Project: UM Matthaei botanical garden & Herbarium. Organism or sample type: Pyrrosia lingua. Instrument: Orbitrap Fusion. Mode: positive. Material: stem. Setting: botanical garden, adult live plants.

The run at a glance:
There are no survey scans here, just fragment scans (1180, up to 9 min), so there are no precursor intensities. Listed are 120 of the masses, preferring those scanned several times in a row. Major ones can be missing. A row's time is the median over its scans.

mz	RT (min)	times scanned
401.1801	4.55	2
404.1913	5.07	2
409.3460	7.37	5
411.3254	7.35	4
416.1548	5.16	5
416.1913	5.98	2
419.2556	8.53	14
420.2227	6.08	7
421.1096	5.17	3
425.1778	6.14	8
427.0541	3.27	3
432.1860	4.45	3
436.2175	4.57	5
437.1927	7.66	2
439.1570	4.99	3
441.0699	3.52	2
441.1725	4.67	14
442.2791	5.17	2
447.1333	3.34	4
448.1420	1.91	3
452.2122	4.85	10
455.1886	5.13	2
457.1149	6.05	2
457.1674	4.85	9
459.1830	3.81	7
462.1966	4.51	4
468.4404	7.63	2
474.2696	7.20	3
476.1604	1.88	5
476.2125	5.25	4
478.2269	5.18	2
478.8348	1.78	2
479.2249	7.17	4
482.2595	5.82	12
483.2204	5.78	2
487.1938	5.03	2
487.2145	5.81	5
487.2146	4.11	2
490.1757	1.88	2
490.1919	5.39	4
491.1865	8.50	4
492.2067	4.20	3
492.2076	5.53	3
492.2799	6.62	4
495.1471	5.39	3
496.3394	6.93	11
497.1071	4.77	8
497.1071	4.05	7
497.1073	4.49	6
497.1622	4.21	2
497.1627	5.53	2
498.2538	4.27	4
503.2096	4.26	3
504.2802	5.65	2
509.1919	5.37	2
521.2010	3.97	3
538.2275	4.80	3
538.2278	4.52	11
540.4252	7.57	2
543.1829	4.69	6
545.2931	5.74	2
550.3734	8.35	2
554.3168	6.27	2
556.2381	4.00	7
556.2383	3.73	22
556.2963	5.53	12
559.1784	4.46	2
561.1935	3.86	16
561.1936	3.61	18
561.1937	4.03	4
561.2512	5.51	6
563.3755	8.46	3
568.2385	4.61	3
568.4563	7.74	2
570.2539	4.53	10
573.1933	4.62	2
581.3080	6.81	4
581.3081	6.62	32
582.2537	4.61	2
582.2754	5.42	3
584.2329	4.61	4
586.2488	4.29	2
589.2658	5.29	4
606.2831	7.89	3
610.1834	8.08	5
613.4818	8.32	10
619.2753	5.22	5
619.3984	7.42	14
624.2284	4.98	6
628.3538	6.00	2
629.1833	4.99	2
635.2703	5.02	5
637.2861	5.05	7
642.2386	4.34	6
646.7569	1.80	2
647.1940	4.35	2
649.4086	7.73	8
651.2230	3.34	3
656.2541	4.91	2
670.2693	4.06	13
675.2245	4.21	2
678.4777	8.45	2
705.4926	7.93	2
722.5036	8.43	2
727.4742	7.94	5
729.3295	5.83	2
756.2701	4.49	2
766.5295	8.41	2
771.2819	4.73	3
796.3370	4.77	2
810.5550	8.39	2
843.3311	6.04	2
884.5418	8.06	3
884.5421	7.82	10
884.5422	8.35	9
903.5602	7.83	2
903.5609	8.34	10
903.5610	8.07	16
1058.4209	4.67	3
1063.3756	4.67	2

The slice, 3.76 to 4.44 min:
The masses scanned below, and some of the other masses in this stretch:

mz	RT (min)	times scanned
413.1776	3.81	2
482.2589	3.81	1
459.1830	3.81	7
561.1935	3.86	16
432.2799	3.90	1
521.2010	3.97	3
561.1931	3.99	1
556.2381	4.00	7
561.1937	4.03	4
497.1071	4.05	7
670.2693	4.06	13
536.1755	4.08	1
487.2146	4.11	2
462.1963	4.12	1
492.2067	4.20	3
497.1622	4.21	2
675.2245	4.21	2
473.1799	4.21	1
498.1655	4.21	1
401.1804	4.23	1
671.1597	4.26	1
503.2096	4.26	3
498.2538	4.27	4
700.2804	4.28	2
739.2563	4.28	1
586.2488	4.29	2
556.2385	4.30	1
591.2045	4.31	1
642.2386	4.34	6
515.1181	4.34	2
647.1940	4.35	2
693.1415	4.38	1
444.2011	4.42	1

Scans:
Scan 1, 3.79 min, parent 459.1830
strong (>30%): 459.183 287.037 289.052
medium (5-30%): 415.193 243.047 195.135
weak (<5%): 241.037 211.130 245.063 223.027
Likely formula C19H32O11 ([M+Na]+, ion C19H32NaO11+).
Peaks: 195.135 = C10H20NaO2+; 211.130 = C10H20NaO3+; 243.047 = C8H12NaO7+; 287.037 = C9H12NaO9+; 289.052 = C9H14NaO9+; 415.193 = C18H32NaO9+; 459.183 = C19H32NaO11+ precursor

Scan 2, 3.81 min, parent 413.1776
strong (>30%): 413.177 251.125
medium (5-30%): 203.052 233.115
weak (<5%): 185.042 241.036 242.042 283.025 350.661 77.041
Likely formula C18H30O9 ([M+Na]+, ion C18H30NaO9+).
Peaks: 185.042 = C6H10NaO5+; 203.052 = C6H12NaO6+; 233.115 = C12H18NaO3+; 251.125 = C12H20NaO4+; 413.177 = C18H30NaO9+ precursor

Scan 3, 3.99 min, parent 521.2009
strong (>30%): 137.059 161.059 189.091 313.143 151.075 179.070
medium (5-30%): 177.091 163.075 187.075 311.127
Composition C26H33O11+; not identified further.
Peaks: 137.059 = C8H9O2+; 151.075 = C9H11O2+; 161.059 = C10H9O2+; 163.075 = C10H11O2+; 177.091 = C11H13O2+; 179.070 = C10H11O3+; 187.075 = C12H11O2+; 189.091 = C12H13O2+; 311.127 = C19H19O4+; 313.143 = C19H21O4+

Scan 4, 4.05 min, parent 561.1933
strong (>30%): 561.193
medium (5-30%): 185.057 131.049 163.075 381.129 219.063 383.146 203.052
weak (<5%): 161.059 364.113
[M+Na]+ of C26H34O12; a weak lead is COc1cc(C(O)C(CO)Oc2ccc(C=CCOC3OC(CO)C(O)C(O)C3O)cc2OC)ccc1O or something close to it.
Peaks: 131.049 = C9H7O+; 161.059 = C10H9O2+; 163.075 = C10H11O2+; 185.057 = C10H10NaO2+; 203.052 = C6H12NaO6+; 219.063 = C10H12NaO4+; 383.146 = C20H24NaO6+; 561.193 = C26H34NaO12+ precursor
Chance of each structure for C26H34O12 [M+Na]+: COc1cc(C(O)C(CO)Oc2ccc(C=CCOC3OC(CO)C(O)C(O)C3O)cc2OC)ccc1O: 0.14; COc1cc(C(OC2OC(CO)C(O)C(O)C2O)C(CO)Oc2ccc(C=CCO)cc2OC)ccc1O: 0.05; not listed: 0.81

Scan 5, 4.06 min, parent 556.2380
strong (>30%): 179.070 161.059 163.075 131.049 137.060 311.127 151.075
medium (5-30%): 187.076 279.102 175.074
Comes out with scan 4, and together they fit one molecule, C26H34O12, as [M+Na]+ there and [M+NH4]+ here. Without that clue: [M+NH4]+ of C26H34O12; a weak lead is COc1cc(C(OC2OC(CO)C(O)C(O)C2O)C(CO)Oc2ccc(C=CCO)cc2OC)ccc1O or something close to it.
Peaks: 131.049 = C9H7O+; 137.060 = C8H9O2+; 151.075 = C9H11O2+; 161.059 = C10H9O2+; 163.075 = C10H11O2+; 179.070 = C10H11O3+; 187.076 = C12H11O2+; 279.102 = C18H15O3+

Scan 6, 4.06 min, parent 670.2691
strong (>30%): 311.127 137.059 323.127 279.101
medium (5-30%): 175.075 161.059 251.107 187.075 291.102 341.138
[M+NH4]+ of C31H40O15; a weak lead is COc1cc(C2Oc3c(OC)cc(C=CCOC4OC(CO)C(O)C(O)C4OC4OCC(O)(CO)C4O)cc3C2CO)ccc1O or something close to it. Likely class: 2-arylbenzofuran flavonoids.
Peaks: 137.059 = C8H9O2+; 175.075 = C11H11O2+; 187.075 = C12H11O2+; 251.107 = C17H15O2+; 279.101 = C18H15O3+; 291.102 = C19H15O3+; 311.127 = C19H19O4+; 323.127 = C20H19O4+; 341.138 = C20H21O5+

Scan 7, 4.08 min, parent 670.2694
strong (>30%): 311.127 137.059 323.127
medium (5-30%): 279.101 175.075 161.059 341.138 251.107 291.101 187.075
[M+NH4]+ of C31H40O15; a weak lead is COc1cc(C2Oc3c(OC)cc(C=CCOC4OC(CO)C(O)C(O)C4OC4OCC(O)(CO)C4O)cc3C2CO)ccc1O or something close to it. Likely class: 2-arylbenzofuran flavonoids.
Peaks: 137.059 = C8H9O2+; 161.059 = C10H9O2+; 175.075 = C11H11O2+; 187.075 = C12H11O2+; 251.107 = C17H15O2+; 279.101 = C18H15O3+; 291.101 = C19H15O3+; 311.127 = C19H19O4+; 323.127 = C20H19O4+; 341.138 = C20H21O5+

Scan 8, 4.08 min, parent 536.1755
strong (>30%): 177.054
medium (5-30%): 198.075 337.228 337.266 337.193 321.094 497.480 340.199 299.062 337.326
Tentative composition C25H30NO12+.
Peaks: 177.054 = C10H9O3+; 198.075 = C9H12NO4+; 299.062 = C9H15O11+

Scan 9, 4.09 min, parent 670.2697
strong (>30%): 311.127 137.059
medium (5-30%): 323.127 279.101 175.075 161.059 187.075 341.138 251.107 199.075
[M+NH4]+ of C31H40O15; a weak lead is COc1cc(C2Oc3c(OC)cc(C=CCOC4OC(CO)C(O)C(O)C4OC4OCC(O)(CO)C4O)cc3C2CO)ccc1O or something close to it. Likely class: 2-arylbenzofuran flavonoids.
Peaks: 137.059 = C8H9O2+; 161.059 = C10H9O2+; 175.075 = C11H11O2+; 187.075 = C12H11O2+; 199.075 = C13H11O2+; 251.107 = C17H15O2+; 279.101 = C18H15O3+; 311.127 = C19H19O4+; 323.127 = C20H19O4+; 341.138 = C20H21O5+

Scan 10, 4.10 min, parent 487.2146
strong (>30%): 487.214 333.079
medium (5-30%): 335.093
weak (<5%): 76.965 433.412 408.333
Tentative composition C21H36NaO11+. Likely class: Fatty Acyls.
Peaks: 333.079 = C11H18NaO10+; 487.214 = C21H36NaO11+ precursor
Chance of each structure for C21H36O11 [M+Na]+: C=CC(C)(CCC=C(C)CO)OC1OC(COC2OCC(O)C(O)C2O)C(O)C(O)C1O: 0.37; not listed: 0.63

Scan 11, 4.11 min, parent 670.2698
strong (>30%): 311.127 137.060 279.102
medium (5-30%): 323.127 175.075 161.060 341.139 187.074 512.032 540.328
[M+NH4]+ of C31H40O15; a weak lead is COc1cc(C2Oc3c(OC)cc(C=CCOC4OC(CO)C(O)C(O)C4OC4OCC(O)(CO)C4O)cc3C2CO)ccc1O or something close to it. Likely class: 2-arylbenzofuran flavonoids.
Peaks: 137.060 = C8H9O2+; 161.060 = C10H9O2+; 175.075 = C11H11O2+; 279.102 = C18H15O3+; 311.127 = C19H19O4+; 323.127 = C20H19O4+; 341.139 = C20H21O5+

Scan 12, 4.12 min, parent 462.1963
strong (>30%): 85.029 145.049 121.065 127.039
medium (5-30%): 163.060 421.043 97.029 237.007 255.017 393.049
Likely formula C20H28O11 ([M+NH4]+, ion C20H32NO11+).
Peaks: 85.029 = C4H5O2+; 97.029 = C5H5O2+; 121.065 = C8H9O+; 127.039 = C6H7O3+; 145.049 = C6H9O4+; 163.060 = C6H11O5+
Chance of each structure for C20H28O11 [M+NH4]+: C=Cc1ccc(OC2OC(CO)C(OC3OC(CO)C(O)C(O)C3O)C(O)C2O)cc1: 0.14; C=CCc1ccc(O)c(OC2OC(COC3OC(CO)C(O)C3O)C(O)C(O)C2O)c1: 0.12; not listed: 0.74

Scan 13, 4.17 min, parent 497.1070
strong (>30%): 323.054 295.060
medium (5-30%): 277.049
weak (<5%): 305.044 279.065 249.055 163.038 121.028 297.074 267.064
Composition C25H21O11+; not identified further.
Peaks: 277.049 = C17H9O4+; 295.060 = C17H11O5+; 323.054 = C18H11O6+

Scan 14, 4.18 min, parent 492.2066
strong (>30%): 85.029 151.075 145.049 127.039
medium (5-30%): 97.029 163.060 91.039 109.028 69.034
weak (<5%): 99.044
[M+NH4]+ of C21H30O12; probably C=CCc1ccc(OC2OC(COC3OC(CO)C(O)C(O)C3O)C(O)C(O)C2O)c(O)c1 or a near isomer. Likely class: Organooxygen compounds.
Peaks: 69.034 = C4H5O+; 85.029 = C4H5O2+; 91.039 = C3H7O3+; 97.029 = C5H5O2+; 99.044 = C5H7O2+; 109.028 = C6H5O2+; 127.039 = C6H7O3+; 145.049 = C6H9O4+; 151.075 = C9H11O2+; 163.060 = C6H11O5+

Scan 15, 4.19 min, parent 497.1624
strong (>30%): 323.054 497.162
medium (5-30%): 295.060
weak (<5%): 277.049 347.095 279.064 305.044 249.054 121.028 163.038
Comes out with scan 14, and the two masses fit one molecule, C21H30O12, as [M+NH4]+ there and [M+Na]+ here. That would make the ion C21H30NaO12+.

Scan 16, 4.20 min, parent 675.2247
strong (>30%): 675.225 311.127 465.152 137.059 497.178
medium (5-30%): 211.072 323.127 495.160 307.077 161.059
[M+Na]+ of C31H40O15; a weak lead is COc1cc(C2Oc3c(OC)cc(C=CCOC4OC(CO)C(O)C(O)C4OC4OCC(O)(CO)C4O)cc3C2CO)ccc1O or something close to it. Likely class: 2-arylbenzofuran flavonoids. Another ion of the same compound would help confirm this.
Peaks: 137.059 = C8H9O2+; 161.059 = C10H9O2+; 211.072 = C12H12NaO2+; 465.152 = C24H26NaO8+; 497.178 = C25H30NaO9+; 675.225 = C31H40NaO15+ precursor

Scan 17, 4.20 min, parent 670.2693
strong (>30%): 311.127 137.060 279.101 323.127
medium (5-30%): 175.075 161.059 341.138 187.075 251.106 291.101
[M+NH4]+ of C31H40O15; a weak lead is COc1cc(C2Oc3c(OC)cc(C=CCOC4OC(CO)C(O)C(O)C4OC4OCC(O)(CO)C4O)cc3C2CO)ccc1O or something close to it. Likely class: 2-arylbenzofuran flavonoids.
Peaks: 137.060 = C8H9O2+; 161.059 = C10H9O2+; 175.075 = C11H11O2+; 187.075 = C12H11O2+; 251.106 = C17H15O2+; 279.101 = C18H15O3+; 291.101 = C19H15O3+; 311.127 = C19H19O4+; 323.127 = C20H19O4+; 341.138 = C20H21O5+

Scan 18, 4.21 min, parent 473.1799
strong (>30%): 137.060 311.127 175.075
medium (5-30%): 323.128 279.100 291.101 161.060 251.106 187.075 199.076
Composition C25H29O9+; not identified further. Likely class: 2-arylbenzofuran flavonoids.
Peaks: 137.060 = C8H9O2+; 161.060 = C10H9O2+; 175.075 = C11H11O2+; 187.075 = C12H11O2+; 199.076 = C13H11O2+; 251.106 = C17H15O2+; 291.101 = C19H15O3+; 311.127 = C19H19O4+; 323.128 = C20H19O4+

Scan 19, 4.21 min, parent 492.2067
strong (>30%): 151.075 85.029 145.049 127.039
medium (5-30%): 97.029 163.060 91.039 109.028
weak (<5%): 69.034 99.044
[M+NH4]+ of C21H30O12; probably C=CCc1ccc(OC2OC(COC3OC(CO)C(O)C(O)C3O)C(O)C(O)C2O)c(O)c1 or a near isomer. Likely class: Organooxygen compounds.
Peaks: 69.034 = C4H5O+; 85.029 = C4H5O2+; 91.039 = C3H7O3+; 97.029 = C5H5O2+; 109.028 = C6H5O2+; 127.039 = C6H7O3+; 145.049 = C6H9O4+; 151.075 = C9H11O2+; 163.060 = C6H11O5+

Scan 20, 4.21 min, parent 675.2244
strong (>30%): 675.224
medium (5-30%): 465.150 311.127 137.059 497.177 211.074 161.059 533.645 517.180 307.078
[M+Na]+ of C31H40O15; a weak lead is COc1cc(C2Oc3c(OC)cc(C=CCOC4OC(CO)C(O)C(O)C4OC4OCC(O)(CO)C4O)cc3C2CO)ccc1O or something close to it. Likely class: 2-arylbenzofuran flavonoids. Another ion of the same compound would help confirm this.
Peaks: 137.059 = C8H9O2+; 211.074 = C12H12NaO2+; 307.078 = C13H16NaO7+; 465.150 = C24H26NaO8+; 497.177 = C25H30NaO9+; 675.224 = C31H40NaO15+ precursor

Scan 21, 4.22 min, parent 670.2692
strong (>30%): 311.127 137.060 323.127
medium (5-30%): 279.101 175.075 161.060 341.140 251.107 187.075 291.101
[M+NH4]+ of C31H40O15; a weak lead is COc1cc(C2Oc3c(OC)cc(C=CCOC4OC(CO)C(O)C(O)C4OC4OCC(O)(CO)C4O)cc3C2CO)ccc1O or something close to it. Likely class: 2-arylbenzofuran flavonoids.
Peaks: 137.060 = C8H9O2+; 161.060 = C10H9O2+; 175.075 = C11H11O2+; 187.075 = C12H11O2+; 251.107 = C17H15O2+; 279.101 = C18H15O3+; 291.101 = C19H15O3+; 311.127 = C19H19O4+; 323.127 = C20H19O4+; 341.140 = C20H21O5+

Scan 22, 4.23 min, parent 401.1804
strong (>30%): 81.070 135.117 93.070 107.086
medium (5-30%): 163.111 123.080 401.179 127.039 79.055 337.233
Tentative composition C19H29O9+.
Peaks: 79.055 = C6H7+; 81.070 = C6H9+; 93.070 = C7H9+; 107.086 = C8H11+; 123.080 = C8H11O+; 127.039 = C6H7O3+; 135.117 = C10H15+; 163.111 = C11H15O+; 401.179 = C19H29O9+ precursor

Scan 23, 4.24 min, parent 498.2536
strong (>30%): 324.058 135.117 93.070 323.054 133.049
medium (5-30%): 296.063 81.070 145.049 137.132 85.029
Likely formula C21H36O12 ([M+NH4]+, ion C21H40NO12+). This scan alone may not settle the call.
Peaks: 81.070 = C6H9+; 85.029 = C4H5O2+; 93.070 = C7H9+; 133.049 = C5H9O4+; 135.117 = C10H15+; 137.132 = C10H17+; 145.049 = C6H9O4+

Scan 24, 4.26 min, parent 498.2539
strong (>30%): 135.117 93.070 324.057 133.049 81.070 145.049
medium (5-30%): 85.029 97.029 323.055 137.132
Composition C21H40NO12+; not identified further.
Peaks: 81.070 = C6H9+; 85.029 = C4H5O2+; 93.070 = C7H9+; 97.029 = C5H5O2+; 133.049 = C5H9O4+; 135.117 = C10H15+; 137.132 = C10H17+; 145.049 = C6H9O4+

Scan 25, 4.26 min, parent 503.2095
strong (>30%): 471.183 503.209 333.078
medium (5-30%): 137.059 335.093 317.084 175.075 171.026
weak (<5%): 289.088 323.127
Comes out with scan 23, and the two masses fit one molecule, C21H36O12, as [M+NH4]+ there and [M+Na]+ here. So this ion is probably C21H36NaO12+.
Peaks: 137.059 = C8H9O2+; 171.026 = C5H8NaO5+; 175.075 = C11H11O2+; 317.084 = C11H18NaO9+; 333.078 = C11H18NaO10+; 471.183 = C20H32NaO11+; 503.209 = C21H36NaO12+ precursor

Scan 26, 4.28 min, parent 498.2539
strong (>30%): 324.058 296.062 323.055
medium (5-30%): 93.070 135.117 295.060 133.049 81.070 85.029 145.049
Composition C21H40NO12+; not identified further. This scan alone may not settle the call. Much of the strong signal is not assigned to this ion.

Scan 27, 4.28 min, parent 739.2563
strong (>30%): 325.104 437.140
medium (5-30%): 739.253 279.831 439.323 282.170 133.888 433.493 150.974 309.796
Tentative composition C33H43N2O17+. Another ion of the same compound would help confirm this.
Peaks: 282.170 = C15H24NO4+; 325.104 = C14H17N2O7+; 437.140 = C16H25N2O12+; 739.253 = C33H43N2O17+ precursor

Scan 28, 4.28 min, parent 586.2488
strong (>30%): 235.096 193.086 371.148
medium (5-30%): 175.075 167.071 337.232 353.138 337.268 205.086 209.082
Likely formula C27H36O13 ([M+NH4]+, ion C27H40NO13+).
Peaks: 167.071 = C9H11O3+; 175.075 = C11H11O2+; 193.086 = C11H13O3+; 205.086 = C12H13O3+; 235.096 = C13H15O4+
Chance of each structure for C27H36O13 [M+NH4]+: COc1cc(C=CCO)ccc1OC(CO)C(OC1OC(CO)C(O)C(O)C1O)c1cc(OC)c(O)c(OC)c1: 0.14; not listed: 0.86

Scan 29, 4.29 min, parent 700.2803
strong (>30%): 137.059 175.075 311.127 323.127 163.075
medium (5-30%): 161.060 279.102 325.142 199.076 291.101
[M+NH4]+ of C32H42O16; a weak lead is COc1cc(C2Oc3c(OC)cc(C=CCOC4OC(CO)C(O)C(O)C4O)cc3C2CO)ccc1OC1OC(CO)C(O)C(O)C1O or something close to it. Likely class: 2-arylbenzofuran flavonoids.
Peaks: 137.059 = C8H9O2+; 161.060 = C10H9O2+; 163.075 = C10H11O2+; 175.075 = C11H11O2+; 199.076 = C13H11O2+; 279.102 = C18H15O3+; 291.101 = C19H15O3+; 311.127 = C19H19O4+; 323.127 = C20H19O4+; 325.142 = C20H21O4+

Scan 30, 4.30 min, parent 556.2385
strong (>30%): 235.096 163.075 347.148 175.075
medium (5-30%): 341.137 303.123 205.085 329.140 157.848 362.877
Likely formula C26H34O12 ([M+NH4]+, ion C26H38NO12+).
Peaks: 163.075 = C10H11O2+; 175.075 = C11H11O2+; 205.085 = C12H13O3+; 235.096 = C13H15O4+; 303.123 = C17H19O5+; 329.140 = C19H21O5+; 347.148 = C19H23O6+
Chance of each structure for C26H34O12 [M+NH4]+: Tanegoside (Not validated), COc1cc(C2OCC(C(OC3OC(CO)C(O)C(O)C3O)c3ccc(O)c(OC)c3)C2CO)ccc1O: 0.06; Olivil 4'-O-glucoside, COc1cc(C2OCC(O)(Cc3ccc(OC4OC(CO)C(O)C(O)C4O)c(OC)c3)C2CO)ccc1O: 0.04; not listed: 0.90

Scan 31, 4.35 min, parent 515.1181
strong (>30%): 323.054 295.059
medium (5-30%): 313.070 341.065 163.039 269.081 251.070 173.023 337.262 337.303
Composition C25H23O12+; not identified further.
Peaks: 163.039 = C9H7O3+; 251.070 = C16H11O3+; 269.081 = C16H13O4+; 295.059 = C17H11O5+; 313.070 = C17H13O6+; 323.054 = C18H11O6+; 341.065 = C18H13O7+

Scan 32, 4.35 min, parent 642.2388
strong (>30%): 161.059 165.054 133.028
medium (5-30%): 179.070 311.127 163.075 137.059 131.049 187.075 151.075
Likely formula C29H36O15 ([M+NH4]+, ion C29H40NO15+).
Peaks: 131.049 = C9H7O+; 133.028 = C8H5O2+; 137.059 = C8H9O2+; 151.075 = C9H11O2+; 161.059 = C10H9O2+; 163.075 = C10H11O2+; 165.054 = C9H9O3+; 179.070 = C10H11O3+; 187.075 = C12H11O2+; 311.127 = C19H19O4+

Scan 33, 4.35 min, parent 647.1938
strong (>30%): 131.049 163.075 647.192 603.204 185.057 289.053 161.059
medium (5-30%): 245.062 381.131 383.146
Elutes with scan 32, and the two masses fit one molecule, C29H36O15, as [M+NH4]+ there and [M+Na]+ here. So this ion is probably C29H36NaO15+.
Peaks: 131.049 = C9H7O+; 161.059 = C10H9O2+; 163.075 = C10H11O2+; 185.057 = C10H10NaO2+; 245.062 = C8H14NaO7+; 289.053 = C9H14NaO9+; 381.131 = C20H22NaO6+; 383.146 = C20H24NaO6+; 603.204 = C28H36NaO13+; 647.192 = C29H36NaO15+ precursor

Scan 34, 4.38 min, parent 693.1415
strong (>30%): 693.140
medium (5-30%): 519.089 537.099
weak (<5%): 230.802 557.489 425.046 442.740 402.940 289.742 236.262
Tentative composition C32H30NaO16+.
Peaks: 519.089 = C25H20NaO11+; 537.099 = C25H22NaO12+; 693.140 = C32H30NaO16+ precursor
Chance of each structure for C32H30O16 [M+Na]+: O=C(O)C1=CC(O)C(O)C(OC(=O)C2=Cc3cc(O)c(O)cc3C(c3ccc(O)c(O)c3)C2C(=O)OC2CC(C(=O)O)=CC(O)C2O)C1: 0.14; not listed: 0.86

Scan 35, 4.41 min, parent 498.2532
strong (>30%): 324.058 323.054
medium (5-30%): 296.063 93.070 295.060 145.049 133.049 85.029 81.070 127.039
Tentative composition C21H40NO12+. This scan alone may not settle the call. Much of the strong signal is not assigned to this ion.

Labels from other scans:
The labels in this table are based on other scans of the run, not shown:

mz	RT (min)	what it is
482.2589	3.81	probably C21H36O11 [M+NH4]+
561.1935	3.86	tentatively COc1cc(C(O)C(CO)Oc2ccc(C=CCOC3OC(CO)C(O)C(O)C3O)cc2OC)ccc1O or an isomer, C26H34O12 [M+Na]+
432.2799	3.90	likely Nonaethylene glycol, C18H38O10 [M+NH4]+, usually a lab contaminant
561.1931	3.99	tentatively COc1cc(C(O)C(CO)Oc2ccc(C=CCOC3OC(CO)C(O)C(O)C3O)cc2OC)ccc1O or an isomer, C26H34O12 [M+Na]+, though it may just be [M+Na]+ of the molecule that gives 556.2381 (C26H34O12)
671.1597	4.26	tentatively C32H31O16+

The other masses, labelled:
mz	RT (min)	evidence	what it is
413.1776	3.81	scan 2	probably C18H30O9 [M+Na]+
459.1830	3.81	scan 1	probably C19H32O11 [M+Na]+
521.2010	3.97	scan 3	C26H33O11+
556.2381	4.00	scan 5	tentatively COc1cc(C(OC2OC(CO)C(O)C(O)C2O)C(CO)Oc2ccc(C=CCO)cc2OC)ccc1O or an isomer, C26H34O12 [M+NH4]+
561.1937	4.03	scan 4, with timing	tentatively COc1cc(C(O)C(CO)Oc2ccc(C=CCOC3OC(CO)C(O)C(O)C3O)cc2OC)ccc1O or an isomer, C26H34O12 [M+Na]+, though it may just be [M+Na]+ of the molecule that gives 556.2381 (C26H34O12)
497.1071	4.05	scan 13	C25H21O11+
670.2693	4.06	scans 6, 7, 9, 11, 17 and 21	tentatively COc1cc(C2Oc3c(OC)cc(C=CCOC4OC(CO)C(O)C(O)C4OC4OCC(O)(CO)C4O)cc3C2CO)ccc1O or an isomer, C31H40O15 [M+NH4]+
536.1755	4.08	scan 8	tentatively C25H30NO12+
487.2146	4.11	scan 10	tentatively C21H36NaO11+
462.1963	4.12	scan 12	probably C20H28O11 [M+NH4]+
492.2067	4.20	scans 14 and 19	likely C=CCc1ccc(OC2OC(COC3OC(CO)C(O)C(O)C3O)C(O)C(O)C2O)c(O)c1 or an isomer, C21H30O12 [M+NH4]+
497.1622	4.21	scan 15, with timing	probably [M+Na]+ of the molecule that gives 492.2067 (C21H30O12)
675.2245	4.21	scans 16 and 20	tentatively COc1cc(C2Oc3c(OC)cc(C=CCOC4OC(CO)C(O)C(O)C4OC4OCC(O)(CO)C4O)cc3C2CO)ccc1O or an isomer, C31H40O15 [M+Na]+
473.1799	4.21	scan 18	C25H29O9+
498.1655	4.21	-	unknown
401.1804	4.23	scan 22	tentatively C19H29O9+
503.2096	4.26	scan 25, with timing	probably [M+Na]+ of the molecule that gives 498.2538 (C21H36O12)
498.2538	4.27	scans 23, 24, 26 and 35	probably C21H36O12 [M+NH4]+
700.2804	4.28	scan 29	tentatively COc1cc(C2Oc3c(OC)cc(C=CCOC4OC(CO)C(O)C(O)C4O)cc3C2CO)ccc1OC1OC(CO)C(O)C(O)C1O or an isomer, C32H42O16 [M+NH4]+
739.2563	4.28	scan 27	tentatively C33H43N2O17+
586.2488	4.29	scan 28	probably C27H36O13 [M+NH4]+
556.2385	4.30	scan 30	probably C26H34O12 [M+NH4]+
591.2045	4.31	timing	probably [M+Na]+ of the molecule that gives 586.2488 (C27H36O13)
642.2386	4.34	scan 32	probably C29H36O15 [M+NH4]+
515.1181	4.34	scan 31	C25H23O12+
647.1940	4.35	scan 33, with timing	probably [M+Na]+ of the molecule that gives 642.2386 (C29H36O15)
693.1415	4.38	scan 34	tentatively C32H30NaO16+
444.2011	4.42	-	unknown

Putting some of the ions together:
- At 4.20 min, 2 masses probably come from one molecule, likely C=CCc1ccc(OC2OC(COC3OC(CO)C(O)C(O)C3O)C(O)C(O)C2O)c(O)c1 or an isomer (C21H30O12): 492.2067 [M+NH4]+ and 497.1622 [M+Na]+.
- At 4.27 min, 2 masses probably come from one molecule, C21H36O12: 498.2538 [M+NH4]+ and 503.2096 [M+Na]+.
- At 4.29 min, 2 masses probably come from one molecule, C27H36O13: 586.2488 [M+NH4]+ and 591.2045 [M+Na]+.
- At 4.34 min, 2 masses probably come from one molecule, C29H36O15: 642.2386 [M+NH4]+ and 647.1940 [M+Na]+.